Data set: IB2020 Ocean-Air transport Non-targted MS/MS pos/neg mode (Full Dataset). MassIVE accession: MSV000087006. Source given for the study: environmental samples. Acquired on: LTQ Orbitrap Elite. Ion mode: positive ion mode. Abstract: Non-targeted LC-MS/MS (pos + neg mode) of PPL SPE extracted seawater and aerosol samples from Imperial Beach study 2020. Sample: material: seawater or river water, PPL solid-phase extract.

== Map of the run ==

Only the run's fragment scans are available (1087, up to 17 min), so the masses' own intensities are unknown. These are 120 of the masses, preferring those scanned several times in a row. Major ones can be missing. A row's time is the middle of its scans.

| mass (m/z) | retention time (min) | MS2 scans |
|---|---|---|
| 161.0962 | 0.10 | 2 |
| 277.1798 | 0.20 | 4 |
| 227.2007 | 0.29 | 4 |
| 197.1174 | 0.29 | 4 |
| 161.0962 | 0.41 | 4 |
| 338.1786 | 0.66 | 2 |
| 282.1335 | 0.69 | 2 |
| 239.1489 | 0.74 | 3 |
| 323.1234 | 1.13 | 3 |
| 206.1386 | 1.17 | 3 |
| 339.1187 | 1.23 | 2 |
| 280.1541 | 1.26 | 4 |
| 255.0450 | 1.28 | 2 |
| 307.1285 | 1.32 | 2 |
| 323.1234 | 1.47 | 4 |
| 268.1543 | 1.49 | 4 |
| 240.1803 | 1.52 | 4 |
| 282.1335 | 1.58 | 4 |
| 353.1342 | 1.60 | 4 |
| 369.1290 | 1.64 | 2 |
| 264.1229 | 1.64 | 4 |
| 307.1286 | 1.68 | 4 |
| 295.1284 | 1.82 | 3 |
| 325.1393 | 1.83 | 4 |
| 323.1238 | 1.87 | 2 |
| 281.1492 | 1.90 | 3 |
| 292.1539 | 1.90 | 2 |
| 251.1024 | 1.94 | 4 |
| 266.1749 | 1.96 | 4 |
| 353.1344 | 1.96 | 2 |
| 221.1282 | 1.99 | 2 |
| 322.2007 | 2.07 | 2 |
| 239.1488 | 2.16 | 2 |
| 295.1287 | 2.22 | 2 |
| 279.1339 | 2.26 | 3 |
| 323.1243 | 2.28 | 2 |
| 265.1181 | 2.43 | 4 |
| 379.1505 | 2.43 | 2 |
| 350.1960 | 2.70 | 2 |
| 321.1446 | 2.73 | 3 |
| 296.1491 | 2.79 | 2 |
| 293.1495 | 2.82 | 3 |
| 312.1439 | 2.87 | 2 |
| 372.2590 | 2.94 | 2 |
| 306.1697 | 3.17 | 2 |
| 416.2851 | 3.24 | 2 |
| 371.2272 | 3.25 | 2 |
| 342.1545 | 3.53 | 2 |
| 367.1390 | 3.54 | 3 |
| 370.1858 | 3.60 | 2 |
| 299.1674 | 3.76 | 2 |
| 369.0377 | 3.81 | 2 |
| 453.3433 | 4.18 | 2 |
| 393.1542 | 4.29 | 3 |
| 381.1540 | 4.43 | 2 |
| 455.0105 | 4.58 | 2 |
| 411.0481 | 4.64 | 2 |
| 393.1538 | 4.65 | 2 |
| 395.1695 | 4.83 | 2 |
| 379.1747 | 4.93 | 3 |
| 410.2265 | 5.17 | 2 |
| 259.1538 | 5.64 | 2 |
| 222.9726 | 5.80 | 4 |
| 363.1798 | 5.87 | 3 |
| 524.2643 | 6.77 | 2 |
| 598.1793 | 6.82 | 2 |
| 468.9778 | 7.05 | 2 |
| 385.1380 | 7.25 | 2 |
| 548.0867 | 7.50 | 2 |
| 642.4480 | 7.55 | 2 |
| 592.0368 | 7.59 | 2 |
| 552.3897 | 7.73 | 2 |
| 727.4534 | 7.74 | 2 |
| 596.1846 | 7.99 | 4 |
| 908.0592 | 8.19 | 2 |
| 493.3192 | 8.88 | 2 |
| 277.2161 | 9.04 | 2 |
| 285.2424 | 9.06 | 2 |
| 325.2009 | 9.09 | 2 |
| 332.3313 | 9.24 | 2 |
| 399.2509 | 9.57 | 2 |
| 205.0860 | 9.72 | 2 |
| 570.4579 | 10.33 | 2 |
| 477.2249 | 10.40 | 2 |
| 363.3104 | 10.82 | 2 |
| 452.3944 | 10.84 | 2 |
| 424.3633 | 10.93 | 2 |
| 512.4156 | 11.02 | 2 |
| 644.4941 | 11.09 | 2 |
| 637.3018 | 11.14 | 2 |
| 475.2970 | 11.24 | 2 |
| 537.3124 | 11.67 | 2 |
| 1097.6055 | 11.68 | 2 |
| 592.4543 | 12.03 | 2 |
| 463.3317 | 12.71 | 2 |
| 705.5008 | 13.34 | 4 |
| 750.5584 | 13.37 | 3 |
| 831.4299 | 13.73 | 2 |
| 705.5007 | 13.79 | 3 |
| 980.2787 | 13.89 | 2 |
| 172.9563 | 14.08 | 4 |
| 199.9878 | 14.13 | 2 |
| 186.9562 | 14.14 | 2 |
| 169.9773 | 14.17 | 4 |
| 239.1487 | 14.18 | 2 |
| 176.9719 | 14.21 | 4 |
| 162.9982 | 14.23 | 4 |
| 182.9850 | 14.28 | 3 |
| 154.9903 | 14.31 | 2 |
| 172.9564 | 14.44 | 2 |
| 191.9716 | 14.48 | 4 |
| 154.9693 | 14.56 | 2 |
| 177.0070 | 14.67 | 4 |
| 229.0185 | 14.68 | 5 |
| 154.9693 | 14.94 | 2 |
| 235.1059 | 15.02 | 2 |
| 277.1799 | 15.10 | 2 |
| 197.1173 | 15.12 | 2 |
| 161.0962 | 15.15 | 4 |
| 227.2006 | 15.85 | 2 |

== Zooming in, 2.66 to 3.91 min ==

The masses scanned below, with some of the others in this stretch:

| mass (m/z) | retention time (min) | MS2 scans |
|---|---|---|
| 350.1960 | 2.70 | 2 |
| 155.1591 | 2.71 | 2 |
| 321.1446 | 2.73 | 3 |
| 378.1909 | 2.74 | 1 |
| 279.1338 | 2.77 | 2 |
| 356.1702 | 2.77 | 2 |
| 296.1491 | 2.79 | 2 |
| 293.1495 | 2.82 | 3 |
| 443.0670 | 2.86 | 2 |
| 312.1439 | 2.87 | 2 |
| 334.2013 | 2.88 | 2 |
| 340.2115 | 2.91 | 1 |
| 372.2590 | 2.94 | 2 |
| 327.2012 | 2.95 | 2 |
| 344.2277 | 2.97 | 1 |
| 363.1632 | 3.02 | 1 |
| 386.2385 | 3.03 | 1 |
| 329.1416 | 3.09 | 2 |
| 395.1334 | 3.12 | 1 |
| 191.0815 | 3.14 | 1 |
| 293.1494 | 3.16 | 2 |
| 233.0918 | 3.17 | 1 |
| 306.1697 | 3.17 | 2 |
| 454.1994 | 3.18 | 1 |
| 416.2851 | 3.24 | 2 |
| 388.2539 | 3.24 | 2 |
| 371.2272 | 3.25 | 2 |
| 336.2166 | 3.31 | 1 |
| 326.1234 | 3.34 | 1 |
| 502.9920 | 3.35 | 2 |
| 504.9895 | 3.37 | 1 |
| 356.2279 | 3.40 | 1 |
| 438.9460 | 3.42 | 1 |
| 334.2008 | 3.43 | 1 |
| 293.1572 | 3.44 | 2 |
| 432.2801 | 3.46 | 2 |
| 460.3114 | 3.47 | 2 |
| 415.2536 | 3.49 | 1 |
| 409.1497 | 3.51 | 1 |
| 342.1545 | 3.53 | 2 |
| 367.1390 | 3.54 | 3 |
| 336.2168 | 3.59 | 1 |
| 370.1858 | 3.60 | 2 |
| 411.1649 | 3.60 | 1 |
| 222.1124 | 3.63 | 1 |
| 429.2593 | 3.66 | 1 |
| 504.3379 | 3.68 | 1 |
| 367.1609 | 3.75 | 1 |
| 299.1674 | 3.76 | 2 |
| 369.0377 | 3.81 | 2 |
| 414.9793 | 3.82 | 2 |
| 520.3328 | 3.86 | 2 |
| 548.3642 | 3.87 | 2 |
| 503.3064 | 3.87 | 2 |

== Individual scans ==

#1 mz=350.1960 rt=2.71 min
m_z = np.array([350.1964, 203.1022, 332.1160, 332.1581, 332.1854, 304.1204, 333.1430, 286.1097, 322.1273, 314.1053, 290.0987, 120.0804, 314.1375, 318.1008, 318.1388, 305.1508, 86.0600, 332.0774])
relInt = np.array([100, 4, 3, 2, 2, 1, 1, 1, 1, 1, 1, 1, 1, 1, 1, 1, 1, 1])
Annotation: Mass differences fit H2O to 332.1854. By mass alone: 120.0804 C8H10N+, 86.0600 C4H8NO+.

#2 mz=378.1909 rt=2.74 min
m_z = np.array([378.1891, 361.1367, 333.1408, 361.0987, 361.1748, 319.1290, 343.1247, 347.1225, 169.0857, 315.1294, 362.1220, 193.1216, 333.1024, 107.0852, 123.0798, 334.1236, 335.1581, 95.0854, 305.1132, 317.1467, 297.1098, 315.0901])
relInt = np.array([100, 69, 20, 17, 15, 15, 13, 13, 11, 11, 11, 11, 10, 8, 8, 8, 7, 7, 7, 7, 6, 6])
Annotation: By mass alone: 169.0857 C9H13O3+, 123.0798 C8H11O+, 107.0852 C8H11+, 95.0854 C7H11+.

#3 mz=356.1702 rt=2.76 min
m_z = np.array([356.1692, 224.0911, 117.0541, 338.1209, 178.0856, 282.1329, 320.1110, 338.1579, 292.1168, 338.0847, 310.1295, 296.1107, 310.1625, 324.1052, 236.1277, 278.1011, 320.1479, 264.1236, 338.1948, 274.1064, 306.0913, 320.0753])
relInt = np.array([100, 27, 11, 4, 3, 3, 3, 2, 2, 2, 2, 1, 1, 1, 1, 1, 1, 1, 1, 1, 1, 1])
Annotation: Likely formula C17H25NO7 ([M+H]+, ion C17H26NO7+). (p = 0.78).
Peak assignments: m/z 117.0541 C5H9O3+; m/z 178.0856 C10H12NO2+ (C7H14O5 lost); m/z 224.0911 C11H14NO4+ (C6H12O3 lost); m/z 236.1277 C13H18NO3+ (C4H8O4 lost); m/z 278.1011 C14H16NO5+; m/z 282.1329 C14H20NO5+ (C3H6O2 lost); m/z 292.1168 C15H18NO5+; m/z 338.1579 C17H24NO6+ (H2O lost); m/z 356.1692 C17H26NO7+ precursor

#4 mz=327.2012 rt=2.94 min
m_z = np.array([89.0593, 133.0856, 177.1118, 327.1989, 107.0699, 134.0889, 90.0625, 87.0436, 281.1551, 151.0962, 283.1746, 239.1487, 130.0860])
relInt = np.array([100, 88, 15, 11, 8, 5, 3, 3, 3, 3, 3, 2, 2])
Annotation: Composition C14H31O8+; not identified further. (p = 1.00).
Peak assignments: m/z 89.0593 C4H9O2+; m/z 107.0699 C4H11O3+; m/z 133.0856 C6H13O3+ (C8H18O5 lost); m/z 177.1118 C8H17O4+ (C6H14O4 lost); m/z 327.1989 C14H31O8+ precursor

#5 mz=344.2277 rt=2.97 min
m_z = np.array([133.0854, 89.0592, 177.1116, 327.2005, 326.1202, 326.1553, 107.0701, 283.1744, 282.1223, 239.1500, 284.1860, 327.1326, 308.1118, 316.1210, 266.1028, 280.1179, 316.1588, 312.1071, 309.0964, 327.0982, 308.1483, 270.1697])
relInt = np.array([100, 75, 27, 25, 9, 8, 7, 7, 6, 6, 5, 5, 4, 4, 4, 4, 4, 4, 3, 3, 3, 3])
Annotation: C14H30O8, seen as [M+NH4]+; assigned to heptaethylene glycol, OCCOCCOCCOCCOCCOCCOCCO. (p = 0.91). Likely class: Organooxygen compounds.
Peak assignments: m/z 89.0592 C4H9O2+ from *CCOCCO; m/z 107.0701 C4H11O3+ from *OCCOCCO; m/z 133.0854 C6H13O3+ from *CCOCCOCCO; m/z 177.1116 C8H17O4+ from *CCOCCOCCOCCO; m/z 283.1744 C12H27O7+ from *OCCOCCOCCOCCOCCOCCO; m/z 327.2005 C14H31O8+ (NH3 lost)
Possible structures for C14H30O8 [M+NH4]+ (probability): heptaethylene glycol, OCCOCCOCCOCCOCCOCCOCCO, p=0.91; none of these, p=0.09

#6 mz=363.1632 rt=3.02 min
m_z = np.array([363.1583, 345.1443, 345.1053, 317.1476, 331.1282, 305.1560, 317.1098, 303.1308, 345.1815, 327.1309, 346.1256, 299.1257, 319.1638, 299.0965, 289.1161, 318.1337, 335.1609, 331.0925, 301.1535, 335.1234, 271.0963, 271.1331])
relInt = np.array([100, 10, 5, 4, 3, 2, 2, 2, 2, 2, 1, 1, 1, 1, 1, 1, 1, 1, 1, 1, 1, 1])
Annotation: Probably not a sample metabolite as such: calcium adduct ion, CaC14H31N2O4S+. (p = 0.67)

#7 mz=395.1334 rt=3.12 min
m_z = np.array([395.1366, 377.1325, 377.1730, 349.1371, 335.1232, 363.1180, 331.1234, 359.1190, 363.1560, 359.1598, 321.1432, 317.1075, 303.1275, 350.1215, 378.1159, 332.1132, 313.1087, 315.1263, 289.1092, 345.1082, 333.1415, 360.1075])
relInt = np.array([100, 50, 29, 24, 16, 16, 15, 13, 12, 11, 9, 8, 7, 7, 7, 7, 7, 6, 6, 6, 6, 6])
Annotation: Best ion formula, uncertain: C19H23O9+. The call may need more than this one scan.

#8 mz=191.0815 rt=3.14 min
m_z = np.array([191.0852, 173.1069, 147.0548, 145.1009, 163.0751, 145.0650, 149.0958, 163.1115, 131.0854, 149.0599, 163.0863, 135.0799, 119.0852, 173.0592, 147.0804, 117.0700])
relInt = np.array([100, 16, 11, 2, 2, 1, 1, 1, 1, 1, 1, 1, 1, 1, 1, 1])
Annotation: Best ion formula, uncertain: C10H11N2O2+.

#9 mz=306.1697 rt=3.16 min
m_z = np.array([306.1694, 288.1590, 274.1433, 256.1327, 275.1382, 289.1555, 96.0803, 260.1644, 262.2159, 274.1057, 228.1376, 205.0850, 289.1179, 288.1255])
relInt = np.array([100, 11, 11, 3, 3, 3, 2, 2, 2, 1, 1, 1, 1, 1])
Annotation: Likely formula C17H23NO4 ([M+H]+, ion C17H24NO4+). (p = 0.92).
Peak assignments: m/z 96.0803 C6H10N+; m/z 205.0850 C12H13O3+ (C5H11NO lost); m/z 228.1376 C15H18NO+ (C2H6O3 lost); m/z 256.1327 C16H18NO2+; m/z 260.1644 C16H22NO2+ (CH2O2 lost); m/z 274.1433 C16H20NO3+ (CH4O lost); m/z 288.1590 C17H22NO3+ (H2O lost); m/z 306.1694 C17H24NO4+ precursor
Possible structures for C17H23NO4 [M+H]+ (probability): COC1CC=C2CCN3CCCC4(O)COC(=O)C=C4C23C1, p=0.21; COC1CC=C2CCN3CCCC4(CO)OC(=O)C=C4C23C1, p=0.06; CCC1=CC2CC3(OC(=O)C=C13)C1CCC(C(OC)OC)N21, p=0.04; COC(=O)CCC1CC2=CC(=O)OC23CC1N1CCCCC13 (in silico), p=0.03; none of these, p=0.66

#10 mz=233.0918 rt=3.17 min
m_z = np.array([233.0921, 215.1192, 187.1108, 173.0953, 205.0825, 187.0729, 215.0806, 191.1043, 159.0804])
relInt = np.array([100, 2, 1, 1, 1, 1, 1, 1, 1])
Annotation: Best ion formula, uncertain: C12H13N2O3+. This ion alone may not settle the call.

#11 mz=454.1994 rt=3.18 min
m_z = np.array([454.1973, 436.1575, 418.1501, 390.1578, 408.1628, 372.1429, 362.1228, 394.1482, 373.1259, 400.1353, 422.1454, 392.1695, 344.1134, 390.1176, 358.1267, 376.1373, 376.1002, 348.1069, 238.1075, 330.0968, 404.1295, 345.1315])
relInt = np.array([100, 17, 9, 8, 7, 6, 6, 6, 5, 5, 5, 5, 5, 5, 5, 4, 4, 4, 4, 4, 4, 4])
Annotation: Not annotated.

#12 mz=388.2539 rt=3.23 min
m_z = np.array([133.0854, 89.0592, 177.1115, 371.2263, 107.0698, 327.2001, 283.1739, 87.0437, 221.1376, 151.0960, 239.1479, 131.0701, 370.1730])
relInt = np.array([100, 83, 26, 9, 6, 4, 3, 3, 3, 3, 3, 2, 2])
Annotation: C16H34O9, seen as [M+NH4]+; assigned to Octaethylene glycol, OCCOCCOCCOCCOCCOCCOCCOCCO. (p = 0.90). Likely class: Organooxygen compounds.
Peak assignments: m/z 89.0592 C4H9O2+ from *CCOCCO; m/z 107.0698 C4H11O3+ from *OCCOCCO; m/z 133.0854 C6H13O3+ from *CCOCCOCCO; m/z 177.1115 C8H17O4+ from *CCOCCOCCOCCO; m/z 327.2001 C14H31O8+ from *OCCOCCOCCOCCOCCOCCOCCO; m/z 371.2263 C16H35O9+ (NH3 lost)
Possible structures for C16H34O9 [M+NH4]+ (probability): Octaethylene glycol, OCCOCCOCCOCCOCCOCCOCCOCCO, p=0.90; none of these, p=0.10

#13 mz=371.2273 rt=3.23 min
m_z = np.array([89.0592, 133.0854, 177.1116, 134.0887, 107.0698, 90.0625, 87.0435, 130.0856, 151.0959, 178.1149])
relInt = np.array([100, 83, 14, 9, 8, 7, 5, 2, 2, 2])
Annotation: Elutes with scan 12, and together they fit one molecule, C16H34O9, as [M+NH4]+ there and [M+H]+ here. So this ion is probably C16H35O9+.
Peak assignments: m/z 87.0435 C4H7O2+; m/z 89.0592 C4H9O2+; m/z 107.0698 C4H11O3+; m/z 133.0854 C6H13O3+; m/z 177.1116 C8H17O4+ (C8H18O5 lost)

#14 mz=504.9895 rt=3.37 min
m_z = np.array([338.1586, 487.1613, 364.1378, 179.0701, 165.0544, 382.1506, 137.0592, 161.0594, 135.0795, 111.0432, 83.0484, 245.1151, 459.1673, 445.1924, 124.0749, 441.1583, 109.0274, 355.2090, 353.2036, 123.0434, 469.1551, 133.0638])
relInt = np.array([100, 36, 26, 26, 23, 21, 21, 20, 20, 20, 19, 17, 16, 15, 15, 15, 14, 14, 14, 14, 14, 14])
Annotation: By mass alone: 137.0592 C8H9O2+, 135.0795 C9H11O+, 133.0638 C9H9O+, 124.0749 C7H10NO+, 123.0434 C7H7O2+, 111.0432 C6H7O2+, 83.0484 C5H7O+.

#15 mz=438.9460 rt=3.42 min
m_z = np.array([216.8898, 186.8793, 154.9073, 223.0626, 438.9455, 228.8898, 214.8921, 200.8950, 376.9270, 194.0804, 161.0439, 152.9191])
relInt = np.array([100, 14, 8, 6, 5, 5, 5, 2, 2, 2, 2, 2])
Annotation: Reads as inorganic or metal-containing ion. (p = 0.80)

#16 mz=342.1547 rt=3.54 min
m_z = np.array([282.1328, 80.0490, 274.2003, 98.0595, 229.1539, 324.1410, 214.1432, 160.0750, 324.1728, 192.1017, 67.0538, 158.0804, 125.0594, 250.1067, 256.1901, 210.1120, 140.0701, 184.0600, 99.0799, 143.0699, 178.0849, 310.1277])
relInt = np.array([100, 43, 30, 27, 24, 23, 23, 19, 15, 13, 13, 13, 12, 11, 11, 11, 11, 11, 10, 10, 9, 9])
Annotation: Composition C16H24NO7+; not identified further. (p = 0.99).
Peak assignments: m/z 67.0538 C5H7+; m/z 80.0490 C5H6N+; m/z 98.0595 C5H8NO+; m/z 99.0799 C6H11O+; m/z 125.0594 C7H9O2+; m/z 140.0701 C7H10NO2+; m/z 143.0699 C7H11O3+ (C9H13NO4 lost); m/z 158.0804 C7H12NO3+ (C9H12O4 lost); m/z 160.0750 C10H10NO+ (C6H14O6 lost); m/z 178.0849 C10H12NO2+ (C6H12O5 lost); m/z 184.0600 C8H10NO4+ (C8H14O3 lost); m/z 192.1017 C11H14NO2+ (C5H10O5 lost); m/z 210.1120 C11H16NO3+ (C5H8O4 lost); m/z 214.1432 C11H20NO3+ (C5H4O4 lost); m/z 250.1067 C13H16NO4+ (C3H8O3 lost); m/z 282.1328 C14H20NO5+ (C2H4O2 lost); m/z 310.1277 C15H20NO6+ (CH4O lost)

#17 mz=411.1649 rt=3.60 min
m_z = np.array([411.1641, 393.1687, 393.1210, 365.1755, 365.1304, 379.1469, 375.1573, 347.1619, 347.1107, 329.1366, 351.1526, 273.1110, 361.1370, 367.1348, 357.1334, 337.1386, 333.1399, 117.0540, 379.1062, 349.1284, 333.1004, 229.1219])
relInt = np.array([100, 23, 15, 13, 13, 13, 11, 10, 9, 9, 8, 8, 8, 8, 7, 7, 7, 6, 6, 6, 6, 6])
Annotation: Best ion formula, uncertain: C20H27O9+. The call may need more than this one scan.

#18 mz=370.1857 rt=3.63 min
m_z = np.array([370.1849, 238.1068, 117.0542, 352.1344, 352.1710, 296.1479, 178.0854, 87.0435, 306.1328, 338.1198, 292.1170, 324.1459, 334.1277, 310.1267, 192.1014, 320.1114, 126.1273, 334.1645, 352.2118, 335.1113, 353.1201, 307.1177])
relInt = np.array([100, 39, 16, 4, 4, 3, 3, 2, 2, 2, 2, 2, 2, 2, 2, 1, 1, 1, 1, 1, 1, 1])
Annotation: Best ion formula, uncertain: C18H28NO7+. (p = 0.53).
Peak assignments: m/z 87.0435 C4H7O2+; m/z 117.0542 C5H9O3+; m/z 178.0854 C10H12NO2+ (C8H16O5 lost); m/z 238.1068 C12H16NO4+ (C6H12O3 lost); m/z 292.1170 C15H18NO5+; m/z 296.1479 C15H22NO5+ (C3H6O2 lost); m/z 306.1328 C16H20NO5+; m/z 310.1267 C15H20NO6+ (C3H8O lost); m/z 370.1849 C18H28NO7+ precursor

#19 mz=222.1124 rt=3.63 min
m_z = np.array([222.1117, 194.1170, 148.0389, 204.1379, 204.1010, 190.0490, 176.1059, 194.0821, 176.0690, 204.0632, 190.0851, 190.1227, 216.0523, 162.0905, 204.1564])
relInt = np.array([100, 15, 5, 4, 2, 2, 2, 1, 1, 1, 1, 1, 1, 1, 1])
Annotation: Likely formula C12H15NO3 ([M+H]+, ion C12H16NO3+). (p = 0.82).
Peak assignments: m/z 148.0389 C8H6NO2+ (C4H10O lost); m/z 162.0905 C10H12NO+ (C2H4O2 lost); m/z 176.0690 C10H10NO2+ (C2H6O lost); m/z 176.1059 C11H14NO+ (CH2O2 lost); m/z 190.0851 C11H12NO2+ (CH4O lost); m/z 194.1170 C11H16NO2+ (CO lost); m/z 204.1010 C12H14NO2+ (H2O lost); m/z 222.1117 C12H16NO3+ precursor

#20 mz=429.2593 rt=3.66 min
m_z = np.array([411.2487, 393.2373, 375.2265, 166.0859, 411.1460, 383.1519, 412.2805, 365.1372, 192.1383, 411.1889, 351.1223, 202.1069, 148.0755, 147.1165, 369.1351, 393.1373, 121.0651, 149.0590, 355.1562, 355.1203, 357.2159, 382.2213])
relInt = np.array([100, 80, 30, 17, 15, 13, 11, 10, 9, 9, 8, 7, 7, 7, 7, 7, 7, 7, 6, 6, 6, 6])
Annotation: Likely formula C21H36N2O7 ([M+H]+, ion C21H37N2O7+). (p = 0.82).
Peak assignments: m/z 121.0651 C8H9O+; m/z 147.1165 C11H15+; m/z 148.0755 C9H10NO+; m/z 149.0590 C9H9O2+; m/z 166.0859 C9H12NO2+; m/z 192.1383 C12H18NO+; m/z 202.1069 C9H16NO4+; m/z 357.2159 C21H29N2O3+; m/z 375.2265 C21H31N2O4+ (3 H2O lost); m/z 382.2213 C20H32NO6+ (CH5NO lost); m/z 393.2373 C21H33N2O5+ (2 H2O lost); m/z 411.2487 C21H35N2O6+ (H2O lost)

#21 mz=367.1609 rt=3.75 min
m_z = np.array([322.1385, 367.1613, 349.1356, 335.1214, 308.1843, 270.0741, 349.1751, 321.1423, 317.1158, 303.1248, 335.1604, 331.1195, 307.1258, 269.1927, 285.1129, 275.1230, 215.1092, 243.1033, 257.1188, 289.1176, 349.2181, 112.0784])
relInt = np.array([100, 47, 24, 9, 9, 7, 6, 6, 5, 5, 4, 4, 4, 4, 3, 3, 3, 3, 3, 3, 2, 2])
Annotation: Best ion formula, uncertain: C16H23N4O6+. A better scan would help confirm this. (p = 0.74).
Peak assignments: m/z 322.1385 C15H20N3O5+ (CH3NO lost); m/z 367.1613 C16H23N4O6+ precursor

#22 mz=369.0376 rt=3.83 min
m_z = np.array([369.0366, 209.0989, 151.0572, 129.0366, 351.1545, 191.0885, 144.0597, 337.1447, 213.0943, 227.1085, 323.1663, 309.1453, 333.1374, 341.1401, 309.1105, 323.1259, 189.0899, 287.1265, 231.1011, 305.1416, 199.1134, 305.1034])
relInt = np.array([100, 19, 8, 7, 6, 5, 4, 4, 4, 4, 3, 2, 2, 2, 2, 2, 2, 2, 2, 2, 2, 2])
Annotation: Candidate ion formulas, none certain: C16H18O4PS2+ 0.33.

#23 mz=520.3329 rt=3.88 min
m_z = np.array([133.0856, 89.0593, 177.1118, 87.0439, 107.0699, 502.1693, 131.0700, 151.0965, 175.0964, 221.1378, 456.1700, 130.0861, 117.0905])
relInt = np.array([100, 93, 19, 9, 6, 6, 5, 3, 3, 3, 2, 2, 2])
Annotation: [M+NH4]+, C22H46O12, OCCOCCOCCOCCOCCOCCOCCOCCOCCOCCOCCO, undecaethylene glycol [level 2] Stereochemistry is not determined. Belongs to Organic oxygen compounds > Organooxygen compounds.
Peak assignments: m/z 87.0439 C4H7O2+; m/z 89.0593 C4H9O2+ from *CCOCCO; m/z 131.0700 C6H11O3+; m/z 133.0856 C6H13O3+ from *CCOCCOCCO; m/z 175.0964 C8H15O4+; m/z 177.1118 C8H17O4+ from *CCOCCOCCOCCO; m/z 221.1378 C10H21O5+ from *CCOCCOCCOCCOCCO

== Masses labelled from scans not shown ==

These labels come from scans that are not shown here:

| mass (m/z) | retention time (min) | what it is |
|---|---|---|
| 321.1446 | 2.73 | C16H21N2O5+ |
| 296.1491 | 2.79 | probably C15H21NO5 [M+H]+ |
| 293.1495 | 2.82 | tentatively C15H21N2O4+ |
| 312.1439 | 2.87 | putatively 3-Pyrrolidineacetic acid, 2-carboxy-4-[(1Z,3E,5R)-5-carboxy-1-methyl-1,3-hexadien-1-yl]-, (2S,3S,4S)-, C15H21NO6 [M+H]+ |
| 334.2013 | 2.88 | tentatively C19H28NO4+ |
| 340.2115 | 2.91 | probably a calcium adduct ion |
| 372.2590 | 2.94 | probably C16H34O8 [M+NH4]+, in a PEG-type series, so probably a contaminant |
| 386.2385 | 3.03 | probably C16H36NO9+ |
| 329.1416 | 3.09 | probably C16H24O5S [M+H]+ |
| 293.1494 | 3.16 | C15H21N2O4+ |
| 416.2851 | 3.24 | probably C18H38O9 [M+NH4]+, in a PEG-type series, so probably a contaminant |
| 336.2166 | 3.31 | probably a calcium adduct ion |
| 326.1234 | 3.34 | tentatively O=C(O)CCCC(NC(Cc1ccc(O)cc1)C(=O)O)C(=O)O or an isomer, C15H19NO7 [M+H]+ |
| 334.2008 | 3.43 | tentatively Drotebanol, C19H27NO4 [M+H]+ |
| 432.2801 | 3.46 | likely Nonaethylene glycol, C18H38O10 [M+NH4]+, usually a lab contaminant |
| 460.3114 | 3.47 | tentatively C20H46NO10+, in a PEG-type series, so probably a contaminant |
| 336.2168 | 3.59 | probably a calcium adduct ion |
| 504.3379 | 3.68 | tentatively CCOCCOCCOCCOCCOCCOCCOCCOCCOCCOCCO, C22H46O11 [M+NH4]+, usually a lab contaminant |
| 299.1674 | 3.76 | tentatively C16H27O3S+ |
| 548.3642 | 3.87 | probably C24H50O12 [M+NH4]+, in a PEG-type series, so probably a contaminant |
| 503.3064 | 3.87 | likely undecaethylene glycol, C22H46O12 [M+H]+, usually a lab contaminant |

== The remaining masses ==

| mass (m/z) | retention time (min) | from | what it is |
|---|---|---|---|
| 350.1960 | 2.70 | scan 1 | not assigned |
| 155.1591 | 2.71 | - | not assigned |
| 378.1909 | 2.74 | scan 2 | not assigned |
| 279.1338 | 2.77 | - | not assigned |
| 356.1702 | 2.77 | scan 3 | probably C17H25NO7 [M+H]+ |
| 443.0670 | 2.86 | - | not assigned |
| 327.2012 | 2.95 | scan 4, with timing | probably [M+H]+ of the molecule that gives 344.2277 (heptaethylene glycol), usually a lab contaminant |
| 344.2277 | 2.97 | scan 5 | heptaethylene glycol, C14H30O8 [M+NH4]+, usually a lab contaminant |
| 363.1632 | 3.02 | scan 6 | probably a calcium adduct ion |
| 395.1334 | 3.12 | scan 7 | tentatively C19H23O9+ |
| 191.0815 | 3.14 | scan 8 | tentatively C10H11N2O2+ |
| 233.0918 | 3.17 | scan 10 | tentatively C12H13N2O3+ |
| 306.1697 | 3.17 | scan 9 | probably C17H23NO4 [M+H]+ |
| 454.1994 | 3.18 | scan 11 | not assigned |
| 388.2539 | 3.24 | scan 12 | Octaethylene glycol, C16H34O9 [M+NH4]+, usually a lab contaminant |
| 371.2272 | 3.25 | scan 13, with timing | probably [M+H]+ of the molecule that gives 388.2539 (Octaethylene glycol), usually a lab contaminant |
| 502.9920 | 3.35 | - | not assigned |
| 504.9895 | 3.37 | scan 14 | not assigned |
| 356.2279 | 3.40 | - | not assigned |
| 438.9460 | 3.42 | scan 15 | probably an inorganic or metal-containing ion |
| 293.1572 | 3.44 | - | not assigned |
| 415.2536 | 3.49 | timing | probably [M+H]+ of the molecule that gives 432.2801 (likely Nonaethylene glycol), usually a lab contaminant |
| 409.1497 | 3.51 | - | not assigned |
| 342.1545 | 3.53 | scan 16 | C16H24NO7+ |
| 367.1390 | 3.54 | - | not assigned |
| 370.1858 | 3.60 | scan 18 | tentatively C18H28NO7+ |
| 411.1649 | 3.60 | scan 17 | tentatively C20H27O9+ |
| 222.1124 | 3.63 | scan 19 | probably C12H15NO3 [M+H]+ |
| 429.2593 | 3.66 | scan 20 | probably C21H36N2O7 [M+H]+ |
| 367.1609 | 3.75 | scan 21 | tentatively C16H23N4O6+ |
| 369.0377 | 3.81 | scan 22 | not assigned |
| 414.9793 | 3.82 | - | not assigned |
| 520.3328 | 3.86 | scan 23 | putatively undecaethylene glycol, C22H46O12 [M+NH4]+, usually a lab contaminant |

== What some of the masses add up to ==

- At 2.97 min, 2 masses probably come from one molecule, heptaethylene glycol (C14H30O8), usually a lab contaminant: 344.2277 [M+NH4]+ and 327.2012 [M+H]+.
- At 3.24 min, 2 masses probably come from one molecule, Octaethylene glycol (C16H34O9), usually a lab contaminant: 388.2539 [M+NH4]+ and 371.2272 [M+H]+.
- At 3.46 min, 2 masses probably come from one molecule, likely Nonaethylene glycol (C18H38O10), usually a lab contaminant: 432.2801 [M+NH4]+ and 415.2536 [M+H]+.